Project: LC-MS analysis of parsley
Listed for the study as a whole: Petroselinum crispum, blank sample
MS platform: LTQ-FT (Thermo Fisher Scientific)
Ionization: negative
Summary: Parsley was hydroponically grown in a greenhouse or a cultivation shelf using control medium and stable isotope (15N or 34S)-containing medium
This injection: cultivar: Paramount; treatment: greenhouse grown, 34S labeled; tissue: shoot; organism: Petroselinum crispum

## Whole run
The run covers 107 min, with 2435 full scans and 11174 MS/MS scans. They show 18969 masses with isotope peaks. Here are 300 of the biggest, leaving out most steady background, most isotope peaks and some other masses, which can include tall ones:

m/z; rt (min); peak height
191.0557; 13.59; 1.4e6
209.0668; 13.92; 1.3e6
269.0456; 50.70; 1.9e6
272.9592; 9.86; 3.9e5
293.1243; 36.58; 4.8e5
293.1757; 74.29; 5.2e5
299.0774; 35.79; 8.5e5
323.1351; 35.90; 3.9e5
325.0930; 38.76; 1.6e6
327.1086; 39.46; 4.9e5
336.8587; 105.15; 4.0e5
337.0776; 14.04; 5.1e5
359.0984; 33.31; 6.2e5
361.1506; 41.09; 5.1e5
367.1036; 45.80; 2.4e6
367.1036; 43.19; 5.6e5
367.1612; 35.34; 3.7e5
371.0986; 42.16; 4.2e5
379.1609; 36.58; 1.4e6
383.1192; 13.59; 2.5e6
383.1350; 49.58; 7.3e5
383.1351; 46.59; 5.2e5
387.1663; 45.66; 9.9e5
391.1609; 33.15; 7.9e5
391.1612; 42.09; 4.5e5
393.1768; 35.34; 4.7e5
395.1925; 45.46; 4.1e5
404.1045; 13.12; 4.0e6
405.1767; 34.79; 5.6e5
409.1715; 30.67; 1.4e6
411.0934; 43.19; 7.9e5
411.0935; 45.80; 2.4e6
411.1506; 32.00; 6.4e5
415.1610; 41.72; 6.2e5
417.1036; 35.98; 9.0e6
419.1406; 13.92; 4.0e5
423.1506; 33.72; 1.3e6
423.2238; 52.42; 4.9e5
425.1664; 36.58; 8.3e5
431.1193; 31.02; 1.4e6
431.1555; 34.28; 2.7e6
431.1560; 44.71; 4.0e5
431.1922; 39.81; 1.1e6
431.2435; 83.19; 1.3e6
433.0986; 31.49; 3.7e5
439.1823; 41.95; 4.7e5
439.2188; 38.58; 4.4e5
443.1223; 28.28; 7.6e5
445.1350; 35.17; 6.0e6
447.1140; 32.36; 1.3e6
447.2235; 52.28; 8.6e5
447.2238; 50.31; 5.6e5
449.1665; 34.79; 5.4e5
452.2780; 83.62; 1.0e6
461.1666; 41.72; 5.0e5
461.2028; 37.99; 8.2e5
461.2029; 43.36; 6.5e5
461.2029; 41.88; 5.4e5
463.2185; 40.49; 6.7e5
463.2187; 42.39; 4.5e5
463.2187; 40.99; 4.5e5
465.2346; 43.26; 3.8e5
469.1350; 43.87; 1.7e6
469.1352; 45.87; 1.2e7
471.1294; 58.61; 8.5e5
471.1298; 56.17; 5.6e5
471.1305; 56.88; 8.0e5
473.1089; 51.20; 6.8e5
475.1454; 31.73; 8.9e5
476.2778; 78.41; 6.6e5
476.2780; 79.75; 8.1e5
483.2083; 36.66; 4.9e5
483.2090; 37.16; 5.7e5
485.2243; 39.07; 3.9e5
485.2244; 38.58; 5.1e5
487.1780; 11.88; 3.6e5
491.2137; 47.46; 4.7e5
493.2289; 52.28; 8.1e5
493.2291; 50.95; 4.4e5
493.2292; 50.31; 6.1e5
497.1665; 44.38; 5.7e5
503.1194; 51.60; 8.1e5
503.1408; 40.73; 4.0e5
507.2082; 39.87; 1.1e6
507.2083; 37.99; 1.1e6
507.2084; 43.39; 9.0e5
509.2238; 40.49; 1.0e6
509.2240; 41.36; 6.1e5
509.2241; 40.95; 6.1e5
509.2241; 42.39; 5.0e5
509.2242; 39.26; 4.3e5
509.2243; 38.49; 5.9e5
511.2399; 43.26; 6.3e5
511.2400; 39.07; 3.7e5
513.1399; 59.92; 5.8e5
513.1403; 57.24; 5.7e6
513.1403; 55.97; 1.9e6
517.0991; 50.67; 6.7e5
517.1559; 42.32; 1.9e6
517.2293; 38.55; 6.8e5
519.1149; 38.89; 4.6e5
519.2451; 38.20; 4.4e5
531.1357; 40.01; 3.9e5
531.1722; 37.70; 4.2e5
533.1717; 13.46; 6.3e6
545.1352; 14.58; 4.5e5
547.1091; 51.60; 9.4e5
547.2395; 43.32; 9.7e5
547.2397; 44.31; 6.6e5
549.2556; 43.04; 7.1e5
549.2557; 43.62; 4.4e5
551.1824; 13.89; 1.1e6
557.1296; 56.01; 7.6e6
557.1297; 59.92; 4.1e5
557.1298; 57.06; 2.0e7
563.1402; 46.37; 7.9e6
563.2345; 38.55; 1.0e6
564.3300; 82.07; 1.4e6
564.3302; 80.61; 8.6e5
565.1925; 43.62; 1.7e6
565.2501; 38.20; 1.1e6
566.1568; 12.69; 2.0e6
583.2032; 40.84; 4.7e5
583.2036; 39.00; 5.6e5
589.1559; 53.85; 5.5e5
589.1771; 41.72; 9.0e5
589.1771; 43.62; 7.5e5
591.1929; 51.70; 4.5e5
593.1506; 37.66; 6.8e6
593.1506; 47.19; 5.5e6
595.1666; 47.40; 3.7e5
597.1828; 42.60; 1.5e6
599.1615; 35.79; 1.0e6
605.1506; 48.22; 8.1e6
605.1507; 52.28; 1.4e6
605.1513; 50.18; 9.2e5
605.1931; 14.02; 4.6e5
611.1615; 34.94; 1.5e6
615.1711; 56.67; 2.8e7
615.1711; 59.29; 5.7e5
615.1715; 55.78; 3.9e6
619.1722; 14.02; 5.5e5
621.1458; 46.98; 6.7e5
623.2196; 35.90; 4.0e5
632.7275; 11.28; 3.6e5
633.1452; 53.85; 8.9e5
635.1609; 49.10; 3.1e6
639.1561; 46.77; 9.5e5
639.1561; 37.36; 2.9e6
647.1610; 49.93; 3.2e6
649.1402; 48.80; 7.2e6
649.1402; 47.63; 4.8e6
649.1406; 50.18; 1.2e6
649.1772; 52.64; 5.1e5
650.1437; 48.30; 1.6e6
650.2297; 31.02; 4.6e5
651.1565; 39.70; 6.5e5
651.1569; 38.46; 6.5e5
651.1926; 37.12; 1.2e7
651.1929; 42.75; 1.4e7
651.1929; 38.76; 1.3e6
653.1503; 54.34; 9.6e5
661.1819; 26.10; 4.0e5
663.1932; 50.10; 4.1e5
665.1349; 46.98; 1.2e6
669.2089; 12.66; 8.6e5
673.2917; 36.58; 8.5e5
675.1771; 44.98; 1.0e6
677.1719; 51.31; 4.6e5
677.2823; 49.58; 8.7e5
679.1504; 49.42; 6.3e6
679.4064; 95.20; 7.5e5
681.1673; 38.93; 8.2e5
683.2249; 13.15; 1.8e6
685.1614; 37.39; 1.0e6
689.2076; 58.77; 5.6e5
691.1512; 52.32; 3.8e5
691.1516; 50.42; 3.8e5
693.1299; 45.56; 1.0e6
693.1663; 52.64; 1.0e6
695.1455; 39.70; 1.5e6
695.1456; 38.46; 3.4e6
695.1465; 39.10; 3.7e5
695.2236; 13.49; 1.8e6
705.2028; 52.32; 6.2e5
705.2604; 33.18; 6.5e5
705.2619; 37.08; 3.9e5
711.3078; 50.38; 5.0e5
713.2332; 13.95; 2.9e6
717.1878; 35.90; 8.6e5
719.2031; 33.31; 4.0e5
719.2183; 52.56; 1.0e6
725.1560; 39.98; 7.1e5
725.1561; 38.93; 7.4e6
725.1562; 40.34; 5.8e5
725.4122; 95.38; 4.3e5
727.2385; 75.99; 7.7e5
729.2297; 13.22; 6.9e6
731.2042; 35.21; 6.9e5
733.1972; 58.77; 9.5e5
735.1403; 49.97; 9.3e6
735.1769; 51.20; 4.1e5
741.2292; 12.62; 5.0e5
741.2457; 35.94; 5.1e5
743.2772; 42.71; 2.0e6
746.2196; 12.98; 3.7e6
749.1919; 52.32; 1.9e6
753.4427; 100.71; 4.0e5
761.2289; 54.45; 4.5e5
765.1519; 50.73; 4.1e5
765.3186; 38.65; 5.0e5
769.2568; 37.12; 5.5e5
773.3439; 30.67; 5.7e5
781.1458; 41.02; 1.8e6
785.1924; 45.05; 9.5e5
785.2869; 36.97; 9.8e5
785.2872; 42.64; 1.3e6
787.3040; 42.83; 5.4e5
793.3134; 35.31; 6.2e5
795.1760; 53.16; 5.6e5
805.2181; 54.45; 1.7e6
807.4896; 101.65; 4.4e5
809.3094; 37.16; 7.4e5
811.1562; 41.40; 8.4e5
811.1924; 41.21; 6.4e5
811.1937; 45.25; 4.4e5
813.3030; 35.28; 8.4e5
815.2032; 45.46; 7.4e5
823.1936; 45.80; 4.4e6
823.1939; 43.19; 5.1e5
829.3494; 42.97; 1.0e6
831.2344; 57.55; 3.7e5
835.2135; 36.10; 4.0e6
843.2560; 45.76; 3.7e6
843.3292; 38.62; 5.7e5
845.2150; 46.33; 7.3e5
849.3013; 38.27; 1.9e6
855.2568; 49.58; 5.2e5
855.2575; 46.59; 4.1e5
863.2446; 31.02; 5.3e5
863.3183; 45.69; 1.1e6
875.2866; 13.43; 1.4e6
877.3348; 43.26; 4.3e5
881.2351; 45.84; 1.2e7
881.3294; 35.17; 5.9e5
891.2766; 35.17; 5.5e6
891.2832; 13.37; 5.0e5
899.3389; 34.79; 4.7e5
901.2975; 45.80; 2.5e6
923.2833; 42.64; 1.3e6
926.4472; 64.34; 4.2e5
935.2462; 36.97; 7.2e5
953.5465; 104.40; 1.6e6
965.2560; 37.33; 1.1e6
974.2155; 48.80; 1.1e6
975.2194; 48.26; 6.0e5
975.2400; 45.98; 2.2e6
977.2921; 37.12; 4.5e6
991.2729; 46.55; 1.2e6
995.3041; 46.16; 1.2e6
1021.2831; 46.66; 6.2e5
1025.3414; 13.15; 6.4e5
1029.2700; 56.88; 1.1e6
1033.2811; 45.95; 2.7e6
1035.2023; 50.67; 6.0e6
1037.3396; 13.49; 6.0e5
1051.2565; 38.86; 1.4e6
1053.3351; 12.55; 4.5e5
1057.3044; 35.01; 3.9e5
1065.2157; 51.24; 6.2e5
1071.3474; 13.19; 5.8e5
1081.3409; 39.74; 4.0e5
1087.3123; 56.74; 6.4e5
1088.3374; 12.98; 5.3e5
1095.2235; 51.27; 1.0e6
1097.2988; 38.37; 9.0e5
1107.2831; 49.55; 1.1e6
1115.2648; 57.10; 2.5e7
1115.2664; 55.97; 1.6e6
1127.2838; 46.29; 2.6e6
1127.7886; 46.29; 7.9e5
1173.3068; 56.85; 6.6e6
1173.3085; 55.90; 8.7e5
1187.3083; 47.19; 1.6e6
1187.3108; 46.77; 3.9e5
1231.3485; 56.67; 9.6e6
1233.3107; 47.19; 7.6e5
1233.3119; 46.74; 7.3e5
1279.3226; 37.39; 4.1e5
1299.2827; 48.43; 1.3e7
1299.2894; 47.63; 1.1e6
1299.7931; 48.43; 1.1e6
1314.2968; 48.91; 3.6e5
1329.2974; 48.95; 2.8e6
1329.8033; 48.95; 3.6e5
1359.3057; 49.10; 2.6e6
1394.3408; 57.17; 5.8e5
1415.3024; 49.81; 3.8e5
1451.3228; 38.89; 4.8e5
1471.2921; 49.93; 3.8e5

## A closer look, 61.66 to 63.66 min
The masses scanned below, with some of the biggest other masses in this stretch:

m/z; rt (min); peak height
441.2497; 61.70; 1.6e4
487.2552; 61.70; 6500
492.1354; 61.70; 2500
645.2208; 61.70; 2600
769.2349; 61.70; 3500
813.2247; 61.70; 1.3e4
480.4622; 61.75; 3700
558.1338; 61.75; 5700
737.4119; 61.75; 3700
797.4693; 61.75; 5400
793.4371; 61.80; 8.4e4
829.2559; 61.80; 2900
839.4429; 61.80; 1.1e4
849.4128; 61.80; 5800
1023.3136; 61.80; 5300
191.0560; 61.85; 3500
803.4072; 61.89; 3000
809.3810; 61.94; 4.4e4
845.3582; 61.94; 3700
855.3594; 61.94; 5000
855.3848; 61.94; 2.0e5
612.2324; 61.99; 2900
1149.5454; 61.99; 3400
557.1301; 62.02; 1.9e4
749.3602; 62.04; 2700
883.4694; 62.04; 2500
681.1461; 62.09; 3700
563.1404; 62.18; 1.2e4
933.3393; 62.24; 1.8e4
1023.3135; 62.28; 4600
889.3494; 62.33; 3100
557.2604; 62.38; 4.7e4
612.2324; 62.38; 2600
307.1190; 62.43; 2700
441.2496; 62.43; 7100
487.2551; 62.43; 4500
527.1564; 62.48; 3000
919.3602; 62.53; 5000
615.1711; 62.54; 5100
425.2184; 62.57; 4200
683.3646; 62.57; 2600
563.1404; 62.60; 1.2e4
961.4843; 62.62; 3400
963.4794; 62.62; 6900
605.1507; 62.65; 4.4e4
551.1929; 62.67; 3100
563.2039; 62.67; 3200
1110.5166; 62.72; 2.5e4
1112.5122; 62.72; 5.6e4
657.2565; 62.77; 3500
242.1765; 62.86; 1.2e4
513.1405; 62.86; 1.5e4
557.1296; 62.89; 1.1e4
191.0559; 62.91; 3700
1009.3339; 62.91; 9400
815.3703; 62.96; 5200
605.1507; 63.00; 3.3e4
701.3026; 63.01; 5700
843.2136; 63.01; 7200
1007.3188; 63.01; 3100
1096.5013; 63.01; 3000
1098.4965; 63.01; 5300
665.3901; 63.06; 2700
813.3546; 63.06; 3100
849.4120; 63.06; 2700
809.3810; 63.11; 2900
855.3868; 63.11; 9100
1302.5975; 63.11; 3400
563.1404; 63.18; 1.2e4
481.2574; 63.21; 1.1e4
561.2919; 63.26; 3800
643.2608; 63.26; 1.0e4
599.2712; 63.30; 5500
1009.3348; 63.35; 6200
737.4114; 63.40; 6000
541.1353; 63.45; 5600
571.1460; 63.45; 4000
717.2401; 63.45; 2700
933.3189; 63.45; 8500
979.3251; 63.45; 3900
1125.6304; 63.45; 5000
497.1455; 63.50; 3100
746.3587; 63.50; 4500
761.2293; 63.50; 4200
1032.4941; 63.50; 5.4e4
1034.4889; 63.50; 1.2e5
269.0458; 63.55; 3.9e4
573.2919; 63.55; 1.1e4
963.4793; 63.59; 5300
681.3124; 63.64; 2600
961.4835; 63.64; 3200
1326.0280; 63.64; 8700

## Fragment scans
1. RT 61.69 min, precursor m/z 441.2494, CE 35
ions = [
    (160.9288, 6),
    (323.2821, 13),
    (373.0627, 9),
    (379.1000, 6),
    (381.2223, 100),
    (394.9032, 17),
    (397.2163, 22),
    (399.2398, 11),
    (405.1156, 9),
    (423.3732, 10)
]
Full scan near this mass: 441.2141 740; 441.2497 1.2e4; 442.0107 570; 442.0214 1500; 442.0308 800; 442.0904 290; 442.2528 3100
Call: Ion formula probably C23H37O8-. Some main peaks are unassigned, so the spectrum may be mixed.

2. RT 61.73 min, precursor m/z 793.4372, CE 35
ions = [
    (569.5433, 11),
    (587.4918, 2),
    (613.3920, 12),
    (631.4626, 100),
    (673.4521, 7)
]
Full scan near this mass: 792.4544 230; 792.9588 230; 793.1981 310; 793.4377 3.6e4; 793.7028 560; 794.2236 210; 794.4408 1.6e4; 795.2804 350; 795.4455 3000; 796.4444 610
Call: The ion is C42H65O14-. This scan alone may not settle the call.

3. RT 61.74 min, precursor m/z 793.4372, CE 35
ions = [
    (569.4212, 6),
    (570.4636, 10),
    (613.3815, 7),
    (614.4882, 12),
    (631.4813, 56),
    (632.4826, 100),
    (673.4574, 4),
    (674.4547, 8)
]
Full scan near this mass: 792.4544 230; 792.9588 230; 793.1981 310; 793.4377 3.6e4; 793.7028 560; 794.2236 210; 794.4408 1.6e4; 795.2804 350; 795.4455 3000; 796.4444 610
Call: The ion is C42H65O14-. This scan alone may not settle the call. Some main peaks are unassigned, so the spectrum may be mixed.

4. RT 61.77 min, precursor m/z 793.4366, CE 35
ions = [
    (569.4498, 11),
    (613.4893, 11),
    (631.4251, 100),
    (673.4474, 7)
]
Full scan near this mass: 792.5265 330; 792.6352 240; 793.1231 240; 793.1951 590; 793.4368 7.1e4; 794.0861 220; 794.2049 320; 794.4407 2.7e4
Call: The ion is C42H65O14-. This scan alone may not settle the call.

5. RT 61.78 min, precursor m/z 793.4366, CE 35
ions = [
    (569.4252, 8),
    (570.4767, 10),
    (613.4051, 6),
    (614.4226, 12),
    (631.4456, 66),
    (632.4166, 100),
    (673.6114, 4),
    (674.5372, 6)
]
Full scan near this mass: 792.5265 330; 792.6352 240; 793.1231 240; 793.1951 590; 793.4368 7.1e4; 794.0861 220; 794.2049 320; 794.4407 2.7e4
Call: Tentatively Wedelin, CC1(C)CCC2(C(=O)OC3OC(CO)C(O)C(O)C3O)CCC3(C)C(=CCC4C5(C)CCC(OC6OC(C(=O)O)C(O)C(O)C6O)C(C)(C)C5CCC43C)C2C1 or a related isomer (C42H66O14, [M-H]-). This scan alone may not settle the call.
Possible structures for C42H66O14 [M-H]- (probability): Wedelin, CC1(C)CCC2(C(=O)OC3OC(CO)C(O)C(O)C3O)CCC3(C)C(=CCC4C5(C)CCC(OC6OC(C(=O)O)C(O)C(O)C6O)C(C)(C)C5CCC43C)C2C1, p=0.14 | something else, p=0.86
Peak formulas, by exact mass: 632.4166 C33H60O11-•

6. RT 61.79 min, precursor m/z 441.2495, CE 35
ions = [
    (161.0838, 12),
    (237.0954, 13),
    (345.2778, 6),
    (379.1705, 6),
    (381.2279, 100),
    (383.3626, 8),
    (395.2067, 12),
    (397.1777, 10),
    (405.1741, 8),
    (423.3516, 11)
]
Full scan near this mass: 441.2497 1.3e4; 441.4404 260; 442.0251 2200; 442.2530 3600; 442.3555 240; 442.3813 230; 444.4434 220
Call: Ion formula probably C23H37O8-.
Peak formulas, by exact mass: 395.2067 C21H31O7- loss of C2H6O | 381.2279 C21H33O6- loss of C2H4O2

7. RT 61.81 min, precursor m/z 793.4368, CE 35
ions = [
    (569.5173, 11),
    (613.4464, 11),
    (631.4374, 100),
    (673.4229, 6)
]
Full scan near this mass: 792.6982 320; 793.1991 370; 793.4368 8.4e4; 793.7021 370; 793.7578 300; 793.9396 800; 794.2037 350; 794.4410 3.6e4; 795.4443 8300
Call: Ion formula probably C42H65O14-.
Possible structures for C42H66O14 [M-H]- (probability): metildigoxin, COC1C(O)CC(OC2C(O)CC(OC3C(O)CC(OC4CCC5(C)C(CCC6C5CC(O)C5(C)C(C7=CC(=O)OC7)CCC65O)C4)OC3C)OC2C)OC1C, p=0.13 | something else, p=0.87
Peak formulas, by exact mass: 613.4464 C38H61O6-

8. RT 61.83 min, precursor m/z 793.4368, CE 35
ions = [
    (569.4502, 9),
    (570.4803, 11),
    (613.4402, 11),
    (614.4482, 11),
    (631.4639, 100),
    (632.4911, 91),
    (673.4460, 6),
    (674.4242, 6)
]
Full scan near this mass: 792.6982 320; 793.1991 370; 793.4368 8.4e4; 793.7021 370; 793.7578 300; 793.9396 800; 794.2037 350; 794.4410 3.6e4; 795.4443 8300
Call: The ion is C42H65O14-. This scan alone may not settle the call. Some main peaks are unassigned, so the spectrum may be mixed.

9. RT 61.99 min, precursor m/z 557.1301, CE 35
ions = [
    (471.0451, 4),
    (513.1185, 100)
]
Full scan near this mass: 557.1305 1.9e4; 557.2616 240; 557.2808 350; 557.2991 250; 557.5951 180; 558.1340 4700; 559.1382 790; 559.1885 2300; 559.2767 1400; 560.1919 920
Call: Ion formula probably C27H25O13-. This scan alone may not settle the call. Some main peaks are unassigned, so the spectrum may be mixed.

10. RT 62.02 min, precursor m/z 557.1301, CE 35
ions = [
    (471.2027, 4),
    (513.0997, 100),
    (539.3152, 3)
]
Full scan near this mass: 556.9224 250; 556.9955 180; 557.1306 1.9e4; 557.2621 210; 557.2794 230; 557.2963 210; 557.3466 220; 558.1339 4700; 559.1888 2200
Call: Ion formula probably C27H25O13-. This scan alone may not settle the call.

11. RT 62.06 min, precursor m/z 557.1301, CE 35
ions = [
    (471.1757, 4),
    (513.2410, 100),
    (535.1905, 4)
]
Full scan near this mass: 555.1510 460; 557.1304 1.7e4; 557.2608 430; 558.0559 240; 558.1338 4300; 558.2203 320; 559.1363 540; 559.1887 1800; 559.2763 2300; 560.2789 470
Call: Ion formula probably C27H25O13-. This scan alone may not settle the call. Some main peaks are unassigned, so the spectrum may be mixed.

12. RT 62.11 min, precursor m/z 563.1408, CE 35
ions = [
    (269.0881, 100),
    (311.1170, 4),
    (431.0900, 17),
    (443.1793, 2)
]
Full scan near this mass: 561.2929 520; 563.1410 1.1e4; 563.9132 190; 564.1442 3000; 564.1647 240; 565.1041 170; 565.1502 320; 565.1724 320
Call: The ion is C26H27O14-.
Peak formulas, by exact mass: 269.0881 C9H17O9-

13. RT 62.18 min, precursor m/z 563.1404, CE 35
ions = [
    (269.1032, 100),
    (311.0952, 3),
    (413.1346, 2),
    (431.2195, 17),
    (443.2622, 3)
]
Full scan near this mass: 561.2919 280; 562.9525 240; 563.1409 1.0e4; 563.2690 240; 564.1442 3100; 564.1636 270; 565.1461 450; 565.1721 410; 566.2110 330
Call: The ion is C26H27O14-. This scan alone may not settle the call.
Possible structures for C25H26O12 [M+HCOO]- (probability): 6'-Malonyl-3-Glu Medicarpin (NMR), COc1ccc2c(c1)OC1c3ccc(OC4OC(COC(=O)CC(=O)O)C(O)C(O)C4O)cc3OCC21, p=0.12 | something else, p=0.88
Peak formulas, by exact mass: 269.1032 C13H17O6-

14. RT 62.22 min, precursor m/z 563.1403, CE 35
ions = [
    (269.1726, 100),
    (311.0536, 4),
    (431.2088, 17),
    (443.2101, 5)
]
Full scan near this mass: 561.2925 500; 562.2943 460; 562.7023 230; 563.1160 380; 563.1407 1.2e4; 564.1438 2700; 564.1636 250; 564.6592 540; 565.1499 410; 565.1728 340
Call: The ion is C26H27O14-. This scan alone may not settle the call. Some main peaks are unassigned, so the spectrum may be mixed.

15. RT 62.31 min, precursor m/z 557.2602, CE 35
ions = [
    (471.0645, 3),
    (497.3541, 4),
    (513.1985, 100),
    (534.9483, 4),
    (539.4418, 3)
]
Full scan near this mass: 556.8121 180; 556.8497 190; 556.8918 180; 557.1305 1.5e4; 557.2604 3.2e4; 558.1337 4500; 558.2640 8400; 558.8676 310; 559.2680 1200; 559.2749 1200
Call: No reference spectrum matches. Candidate ion formulas, none certain: C27H41O12-, score 0.63. If right, neutral C27H42O12, [M-H]-.

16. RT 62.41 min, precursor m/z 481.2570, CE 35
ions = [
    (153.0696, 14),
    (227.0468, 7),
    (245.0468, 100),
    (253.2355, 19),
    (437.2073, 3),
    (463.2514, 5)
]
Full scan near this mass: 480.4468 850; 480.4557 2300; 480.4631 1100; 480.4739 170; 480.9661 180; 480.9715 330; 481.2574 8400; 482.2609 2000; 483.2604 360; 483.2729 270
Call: Ion formula probably C22H42O9P-.

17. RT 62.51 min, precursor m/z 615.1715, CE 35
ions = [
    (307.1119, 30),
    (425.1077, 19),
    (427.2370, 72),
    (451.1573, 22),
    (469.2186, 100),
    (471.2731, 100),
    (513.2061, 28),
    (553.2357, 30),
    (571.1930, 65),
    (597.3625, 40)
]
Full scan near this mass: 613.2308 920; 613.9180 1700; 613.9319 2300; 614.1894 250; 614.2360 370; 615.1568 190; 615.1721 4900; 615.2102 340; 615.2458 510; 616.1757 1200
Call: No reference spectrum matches. Candidate ion formulas, none certain: C22H37N2O14P2-, score 0.09.

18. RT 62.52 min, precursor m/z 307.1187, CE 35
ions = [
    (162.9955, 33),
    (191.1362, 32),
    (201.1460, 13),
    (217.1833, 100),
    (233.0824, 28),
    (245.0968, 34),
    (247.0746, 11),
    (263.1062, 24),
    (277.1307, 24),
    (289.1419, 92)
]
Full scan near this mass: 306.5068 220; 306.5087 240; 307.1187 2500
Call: Ion formula probably C16H19O6-. Some main peaks are unassigned, so the spectrum may be mixed.

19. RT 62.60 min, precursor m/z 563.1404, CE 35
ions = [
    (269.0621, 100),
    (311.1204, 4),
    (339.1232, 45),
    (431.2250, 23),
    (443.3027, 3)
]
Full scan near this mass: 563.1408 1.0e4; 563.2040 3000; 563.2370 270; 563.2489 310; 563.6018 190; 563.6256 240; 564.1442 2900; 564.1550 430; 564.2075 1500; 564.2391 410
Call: The ion is C26H27O14-. This scan alone may not settle the call.
Possible structures for C26H28O14 [M-H]- (probability): Apiin, O=c1cc(-c2ccc(O)cc2)oc2cc(OC3OC(CO)C(O)C(O)C3OC3OCC(O)(CO)C3O)cc(O)c12, p=0.12 | O=c1cc(-c2ccc(O)cc2)oc2cc(OC3OC(CO)C(OC4OCC(O)(CO)C4O)C(O)C3O)cc(O)c12, p=0.03 | something else, p=0.85
Peak formulas, by exact mass: 339.1232 C20H19O5-

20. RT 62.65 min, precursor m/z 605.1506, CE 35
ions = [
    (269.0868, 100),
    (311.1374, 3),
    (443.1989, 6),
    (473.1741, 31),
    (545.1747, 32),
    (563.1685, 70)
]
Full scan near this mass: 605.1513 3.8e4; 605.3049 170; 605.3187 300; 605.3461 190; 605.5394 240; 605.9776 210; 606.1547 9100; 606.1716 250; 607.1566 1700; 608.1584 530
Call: The ion is C28H29O15-. This scan alone may not settle the call. Some main peaks are unassigned, so the spectrum may be mixed.

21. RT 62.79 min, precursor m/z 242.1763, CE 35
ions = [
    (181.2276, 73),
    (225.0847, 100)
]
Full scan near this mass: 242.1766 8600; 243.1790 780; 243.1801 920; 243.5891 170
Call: The ion is C13H24NO3-. This scan alone may not settle the call. Some main peaks are unassigned, so the spectrum may be mixed.

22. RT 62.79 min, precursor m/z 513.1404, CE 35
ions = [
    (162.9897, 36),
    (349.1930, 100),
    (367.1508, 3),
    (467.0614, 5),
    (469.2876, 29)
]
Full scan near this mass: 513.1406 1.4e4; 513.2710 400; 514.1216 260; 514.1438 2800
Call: The ion is C26H25O11-. This scan alone may not settle the call. Some main peaks are unassigned, so the spectrum may be mixed.

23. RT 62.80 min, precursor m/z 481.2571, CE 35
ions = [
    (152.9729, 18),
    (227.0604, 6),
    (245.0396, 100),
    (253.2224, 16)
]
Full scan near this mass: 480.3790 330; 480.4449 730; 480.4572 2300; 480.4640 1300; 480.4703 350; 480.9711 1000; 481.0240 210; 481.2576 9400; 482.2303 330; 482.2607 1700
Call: Ion formula probably C22H42O9P-. This scan alone may not settle the call.

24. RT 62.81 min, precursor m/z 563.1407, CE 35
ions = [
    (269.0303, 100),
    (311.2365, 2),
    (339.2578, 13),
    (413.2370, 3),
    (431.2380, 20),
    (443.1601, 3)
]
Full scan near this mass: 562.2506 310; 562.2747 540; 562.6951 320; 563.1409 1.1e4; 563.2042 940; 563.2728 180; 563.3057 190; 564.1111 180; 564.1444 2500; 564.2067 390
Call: Ion formula probably C26H27O14-. This scan alone may not settle the call.
Possible structures for C26H28O14 [M-H]- (probability): Schaftoside, O=c1cc(-c2ccc(O)cc2)oc2c(C3OCC(O)C(O)C3O)c(O)c(C3OC(CO)C(O)C(O)C3O)c(O)c12, p=0.16 | Apiin, O=c1cc(-c2ccc(O)cc2)oc2cc(OC3OC(CO)C(O)C(O)C3OC3OCC(O)(CO)C3O)cc(O)c12, p=0.05 | Isoschaftoside, O=c1cc(-c2ccc(O)cc2)oc2c(C3OC(CO)C(O)C(O)C3O)c(O)c(C3OCC(O)C(O)C3O)c(O)c12, p=0.03 | something else, p=0.76
Peak formulas, by exact mass: 269.0303 C11H9O8-

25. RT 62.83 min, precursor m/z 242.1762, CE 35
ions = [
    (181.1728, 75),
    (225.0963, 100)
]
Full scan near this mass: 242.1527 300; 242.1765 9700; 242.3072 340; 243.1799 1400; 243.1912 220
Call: Ion formula probably C13H24NO3-. Some main peaks are unassigned, so the spectrum may be mixed.

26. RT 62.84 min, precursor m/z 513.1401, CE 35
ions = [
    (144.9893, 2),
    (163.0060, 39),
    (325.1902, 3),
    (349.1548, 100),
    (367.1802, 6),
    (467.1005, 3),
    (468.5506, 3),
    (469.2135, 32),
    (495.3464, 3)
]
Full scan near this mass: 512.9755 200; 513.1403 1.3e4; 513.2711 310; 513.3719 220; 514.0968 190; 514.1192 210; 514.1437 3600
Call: The ion is C26H25O11-. This scan alone may not settle the call. Some main peaks are unassigned, so the spectrum may be mixed.

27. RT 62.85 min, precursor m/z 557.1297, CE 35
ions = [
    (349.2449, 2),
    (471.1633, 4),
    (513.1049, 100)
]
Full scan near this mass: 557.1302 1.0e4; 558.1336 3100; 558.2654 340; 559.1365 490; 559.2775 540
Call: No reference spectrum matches. Candidate ion formulas, none certain: C27H25O13-, score 0.75. If right, neutral C27H26O13, [M-H]-.

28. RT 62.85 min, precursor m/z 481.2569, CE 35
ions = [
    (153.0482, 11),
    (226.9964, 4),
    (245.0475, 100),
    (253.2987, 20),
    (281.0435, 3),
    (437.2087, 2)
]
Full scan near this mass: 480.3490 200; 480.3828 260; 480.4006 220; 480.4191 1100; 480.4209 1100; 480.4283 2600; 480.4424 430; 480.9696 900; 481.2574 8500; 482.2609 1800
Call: Ion formula probably C22H42O9P-. This scan alone may not settle the call.

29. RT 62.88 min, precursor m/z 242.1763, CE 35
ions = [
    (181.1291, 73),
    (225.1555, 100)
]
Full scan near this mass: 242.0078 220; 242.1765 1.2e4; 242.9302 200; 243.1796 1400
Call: Ion formula probably C13H24NO3-. Some main peaks are unassigned, so the spectrum may be mixed.

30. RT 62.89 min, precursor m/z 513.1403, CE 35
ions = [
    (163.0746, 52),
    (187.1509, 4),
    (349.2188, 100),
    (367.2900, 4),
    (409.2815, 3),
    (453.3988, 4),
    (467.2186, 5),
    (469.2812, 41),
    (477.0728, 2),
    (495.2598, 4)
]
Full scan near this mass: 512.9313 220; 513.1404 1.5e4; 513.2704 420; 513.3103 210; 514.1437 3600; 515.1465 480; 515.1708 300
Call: The ion is C26H25O11-. This scan alone may not settle the call. Some main peaks are unassigned, so the spectrum may be mixed.

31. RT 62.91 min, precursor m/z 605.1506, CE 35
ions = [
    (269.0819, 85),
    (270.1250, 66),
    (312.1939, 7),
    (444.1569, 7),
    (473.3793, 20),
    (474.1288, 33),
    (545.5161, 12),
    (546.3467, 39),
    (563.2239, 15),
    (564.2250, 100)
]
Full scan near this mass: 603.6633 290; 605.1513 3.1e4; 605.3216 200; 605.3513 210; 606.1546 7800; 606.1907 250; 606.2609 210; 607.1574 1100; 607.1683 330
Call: Ion formula probably C28H29O15-. Some main peaks are unassigned, so the spectrum may be mixed.

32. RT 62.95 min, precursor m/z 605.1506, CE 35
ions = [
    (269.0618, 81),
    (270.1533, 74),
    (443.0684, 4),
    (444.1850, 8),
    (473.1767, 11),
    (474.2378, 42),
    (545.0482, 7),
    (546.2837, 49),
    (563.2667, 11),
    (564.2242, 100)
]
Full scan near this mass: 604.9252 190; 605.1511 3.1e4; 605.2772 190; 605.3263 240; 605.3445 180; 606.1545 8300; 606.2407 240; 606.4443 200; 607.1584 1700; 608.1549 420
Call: Ion formula probably C28H29O15-. Some main peaks are unassigned, so the spectrum may be mixed.

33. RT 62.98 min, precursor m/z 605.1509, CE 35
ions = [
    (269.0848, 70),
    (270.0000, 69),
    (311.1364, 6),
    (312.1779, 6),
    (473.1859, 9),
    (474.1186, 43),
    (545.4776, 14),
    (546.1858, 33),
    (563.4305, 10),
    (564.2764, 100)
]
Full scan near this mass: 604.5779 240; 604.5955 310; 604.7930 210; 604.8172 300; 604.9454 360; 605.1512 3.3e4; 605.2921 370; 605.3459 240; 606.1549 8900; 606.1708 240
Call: Ion formula probably C28H29O15-. Some main peaks are unassigned, so the spectrum may be mixed.

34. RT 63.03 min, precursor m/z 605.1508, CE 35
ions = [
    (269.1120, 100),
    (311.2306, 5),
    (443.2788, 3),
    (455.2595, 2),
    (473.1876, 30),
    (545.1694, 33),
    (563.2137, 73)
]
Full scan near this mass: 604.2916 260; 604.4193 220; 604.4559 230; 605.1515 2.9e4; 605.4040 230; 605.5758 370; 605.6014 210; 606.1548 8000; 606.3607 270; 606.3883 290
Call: Ion formula probably C28H29O15-. This scan alone may not settle the call. Some main peaks are unassigned, so the spectrum may be mixed.

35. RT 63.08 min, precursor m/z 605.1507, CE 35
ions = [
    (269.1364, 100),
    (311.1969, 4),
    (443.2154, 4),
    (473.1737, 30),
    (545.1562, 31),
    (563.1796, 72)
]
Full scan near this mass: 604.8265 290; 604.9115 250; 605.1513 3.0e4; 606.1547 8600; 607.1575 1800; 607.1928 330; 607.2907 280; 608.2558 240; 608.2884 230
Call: Ion formula probably C28H29O15-. This scan alone may not settle the call. Some main peaks are unassigned, so the spectrum may be mixed.

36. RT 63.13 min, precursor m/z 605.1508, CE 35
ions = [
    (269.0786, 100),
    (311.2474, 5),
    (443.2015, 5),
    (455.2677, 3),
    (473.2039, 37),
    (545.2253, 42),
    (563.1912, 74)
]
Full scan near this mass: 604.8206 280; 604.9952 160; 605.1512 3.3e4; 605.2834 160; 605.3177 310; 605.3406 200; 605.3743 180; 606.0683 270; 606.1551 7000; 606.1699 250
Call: The ion is C28H29O15-. This scan alone may not settle the call. Some main peaks are unassigned, so the spectrum may be mixed.

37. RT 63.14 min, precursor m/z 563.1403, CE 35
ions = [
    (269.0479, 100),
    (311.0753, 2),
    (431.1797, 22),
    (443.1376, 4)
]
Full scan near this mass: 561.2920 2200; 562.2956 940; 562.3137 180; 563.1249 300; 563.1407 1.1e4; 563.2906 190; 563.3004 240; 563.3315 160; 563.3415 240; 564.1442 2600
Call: The ion is C26H27O14-. This scan alone may not settle the call.

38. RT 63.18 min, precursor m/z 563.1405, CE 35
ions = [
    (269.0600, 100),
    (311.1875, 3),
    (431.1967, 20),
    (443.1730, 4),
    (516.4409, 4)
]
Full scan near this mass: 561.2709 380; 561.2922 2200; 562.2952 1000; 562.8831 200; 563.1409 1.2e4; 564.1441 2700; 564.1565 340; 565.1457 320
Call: Likely formula C26H28O14 ([M-H]-, ion C26H27O14-). This scan alone may not settle the call.
Possible structures for C26H28O14 [M-H]- (probability): Apiin, O=c1cc(-c2ccc(O)cc2)oc2cc(OC3OC(CO)C(O)C(O)C3OC3OCC(O)(CO)C3O)cc(O)c12, p=0.15 | O=c1cc(OC2OC(CO)C(O)C(O)C2OC2OCC(O)(CO)C2O)cc2oc(-c3ccc(O)cc3)cc(O)c1-2, p=0.04 | O=c1cc(-c2ccc(O)cc2)oc2cc(OC3OC(CO)C(OC4OCC(O)(CO)C4O)C(O)C3O)cc(O)c12, p=0.04 | lucidin 3-O-beta-primveroside, O=C1c2ccccc2C(=O)c2c1cc(OC1OC(COC3OCC(O)C(O)C3O)C(O)C(O)C1O)c(CO)c2O, p=0.03 | something else, p=0.74

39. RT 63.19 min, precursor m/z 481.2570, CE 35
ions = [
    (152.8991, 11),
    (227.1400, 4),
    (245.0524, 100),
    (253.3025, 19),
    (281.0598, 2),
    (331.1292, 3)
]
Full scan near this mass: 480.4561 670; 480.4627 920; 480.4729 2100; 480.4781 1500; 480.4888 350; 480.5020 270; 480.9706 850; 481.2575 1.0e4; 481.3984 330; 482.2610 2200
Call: Ion formula probably C22H42O9P-.

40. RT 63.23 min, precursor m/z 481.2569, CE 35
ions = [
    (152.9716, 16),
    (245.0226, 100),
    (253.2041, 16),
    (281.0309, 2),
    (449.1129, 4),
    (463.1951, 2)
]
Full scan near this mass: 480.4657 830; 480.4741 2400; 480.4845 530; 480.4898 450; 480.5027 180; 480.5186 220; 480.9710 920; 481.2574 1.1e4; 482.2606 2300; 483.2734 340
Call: Ion formula probably C22H42O9P-. This scan alone may not settle the call.
Peak formulas, by exact mass: 245.0226 C9H10O6P-

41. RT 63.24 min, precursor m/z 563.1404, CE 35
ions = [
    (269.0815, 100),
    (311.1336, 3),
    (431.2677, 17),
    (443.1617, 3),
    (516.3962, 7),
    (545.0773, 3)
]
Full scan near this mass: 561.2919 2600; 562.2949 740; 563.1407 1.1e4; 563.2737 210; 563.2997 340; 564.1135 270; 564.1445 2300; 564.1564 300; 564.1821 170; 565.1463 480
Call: Likely formula C26H28O14 ([M-H]-, ion C26H27O14-). This scan alone may not settle the call.
Possible structures for C26H28O14 [M-H]- (probability): Apiin, O=c1cc(-c2ccc(O)cc2)oc2cc(OC3OC(CO)C(O)C(O)C3OC3OCC(O)(CO)C3O)cc(O)c12, p=0.15 | O=c1cc(OC2OC(CO)C(O)C(O)C2OC2OCC(O)(CO)C2O)cc2oc(-c3ccc(O)cc3)cc(O)c1-2, p=0.04 | O=c1cc(-c2ccc(O)cc2)oc2cc(OC3OC(CO)C(OC4OCC(O)(CO)C4O)C(O)C3O)cc(O)c12, p=0.04 | lucidin 3-O-beta-primveroside, O=C1c2ccccc2C(=O)c2c1cc(OC1OC(COC3OCC(O)C(O)C3O)C(O)C(O)C1O)c(CO)c2O, p=0.03 | something else, p=0.74
Peak formulas, by exact mass: 269.0815 C16H13O4-

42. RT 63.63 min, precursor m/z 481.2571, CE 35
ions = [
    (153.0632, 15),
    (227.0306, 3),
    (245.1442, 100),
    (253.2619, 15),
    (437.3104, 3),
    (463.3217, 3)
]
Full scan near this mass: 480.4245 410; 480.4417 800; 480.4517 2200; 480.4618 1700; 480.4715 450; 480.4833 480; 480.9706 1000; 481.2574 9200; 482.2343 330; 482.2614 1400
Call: Ion formula probably C22H42O9P-. This scan alone may not settle the call.

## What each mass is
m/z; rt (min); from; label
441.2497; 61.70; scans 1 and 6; tentatively C23H37O8- (the spectrum may be mixed)
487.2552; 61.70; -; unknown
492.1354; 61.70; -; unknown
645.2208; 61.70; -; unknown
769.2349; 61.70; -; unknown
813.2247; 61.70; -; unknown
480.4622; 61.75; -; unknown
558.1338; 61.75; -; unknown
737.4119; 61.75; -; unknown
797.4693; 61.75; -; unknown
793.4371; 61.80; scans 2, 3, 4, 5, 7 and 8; tentatively Wedelin or an isomer, C42H66O14 [M-H]-
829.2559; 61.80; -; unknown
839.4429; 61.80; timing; probably [M+HCOO]- of the molecule that gives 793.4371 (tentatively Wedelin or an isomer)
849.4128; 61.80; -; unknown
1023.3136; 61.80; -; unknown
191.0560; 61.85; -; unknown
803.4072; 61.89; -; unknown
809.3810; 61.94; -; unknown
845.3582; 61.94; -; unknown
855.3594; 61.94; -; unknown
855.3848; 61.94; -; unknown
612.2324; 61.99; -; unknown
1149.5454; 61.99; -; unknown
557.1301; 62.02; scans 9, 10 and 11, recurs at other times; tentatively C27H25O13- (the spectrum may be mixed) (perhaps background, or a peak's tail)
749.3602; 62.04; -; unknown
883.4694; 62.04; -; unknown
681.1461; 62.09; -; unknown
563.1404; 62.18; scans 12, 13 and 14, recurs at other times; C26H27O14- (perhaps background, or a peak's tail)
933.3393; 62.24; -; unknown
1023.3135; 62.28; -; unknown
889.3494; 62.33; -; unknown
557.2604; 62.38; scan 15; unknown
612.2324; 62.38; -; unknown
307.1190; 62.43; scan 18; tentatively C16H19O6- (the spectrum may be mixed)
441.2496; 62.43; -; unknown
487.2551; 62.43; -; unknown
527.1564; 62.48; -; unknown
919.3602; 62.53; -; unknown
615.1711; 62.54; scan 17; unknown
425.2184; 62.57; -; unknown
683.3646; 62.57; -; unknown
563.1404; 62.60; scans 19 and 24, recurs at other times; probably C26H27O14- (perhaps background, or a peak's tail)
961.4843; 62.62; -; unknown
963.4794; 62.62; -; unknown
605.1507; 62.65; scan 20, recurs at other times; probably C28H29O15- (the spectrum may be mixed) (perhaps background, or a peak's tail)
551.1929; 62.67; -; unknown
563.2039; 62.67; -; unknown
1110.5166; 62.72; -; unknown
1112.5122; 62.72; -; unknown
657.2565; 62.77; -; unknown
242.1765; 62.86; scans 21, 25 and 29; probably C13H24NO3- (the spectrum may be mixed)
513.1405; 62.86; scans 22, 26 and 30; probably C26H25O11- (the spectrum may be mixed)
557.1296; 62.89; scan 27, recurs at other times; unknown (perhaps background, or a peak's tail)
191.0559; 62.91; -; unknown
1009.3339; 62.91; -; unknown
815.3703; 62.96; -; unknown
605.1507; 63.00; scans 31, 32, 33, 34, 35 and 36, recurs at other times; tentatively C28H29O15- (the spectrum may be mixed) (perhaps background, or a peak's tail)
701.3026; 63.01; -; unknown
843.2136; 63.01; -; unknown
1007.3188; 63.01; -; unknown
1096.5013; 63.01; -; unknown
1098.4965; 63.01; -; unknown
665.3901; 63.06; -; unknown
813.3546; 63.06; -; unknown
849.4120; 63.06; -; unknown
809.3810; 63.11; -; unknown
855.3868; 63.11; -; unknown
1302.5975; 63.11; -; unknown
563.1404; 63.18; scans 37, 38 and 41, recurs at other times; probably C26H28O14 [M-H]- (perhaps background, or a peak's tail)
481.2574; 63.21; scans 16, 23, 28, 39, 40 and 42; tentatively C22H42O9P-
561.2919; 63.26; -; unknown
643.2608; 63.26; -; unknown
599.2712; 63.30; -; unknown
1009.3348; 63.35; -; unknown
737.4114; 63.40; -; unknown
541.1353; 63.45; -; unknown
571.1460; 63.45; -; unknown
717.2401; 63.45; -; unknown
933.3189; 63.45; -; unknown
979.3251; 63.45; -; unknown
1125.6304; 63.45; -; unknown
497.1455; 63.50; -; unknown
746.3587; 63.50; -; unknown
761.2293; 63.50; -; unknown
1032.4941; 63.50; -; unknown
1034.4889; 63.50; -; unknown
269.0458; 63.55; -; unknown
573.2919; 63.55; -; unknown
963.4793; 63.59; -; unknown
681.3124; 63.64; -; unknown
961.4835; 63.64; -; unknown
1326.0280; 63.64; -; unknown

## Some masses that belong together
- At 61.80 min, 2 masses probably come from one molecule, tentatively Wedelin or an isomer (C42H66O14): 793.4371 [M-H]- and 839.4429 [M+HCOO]-.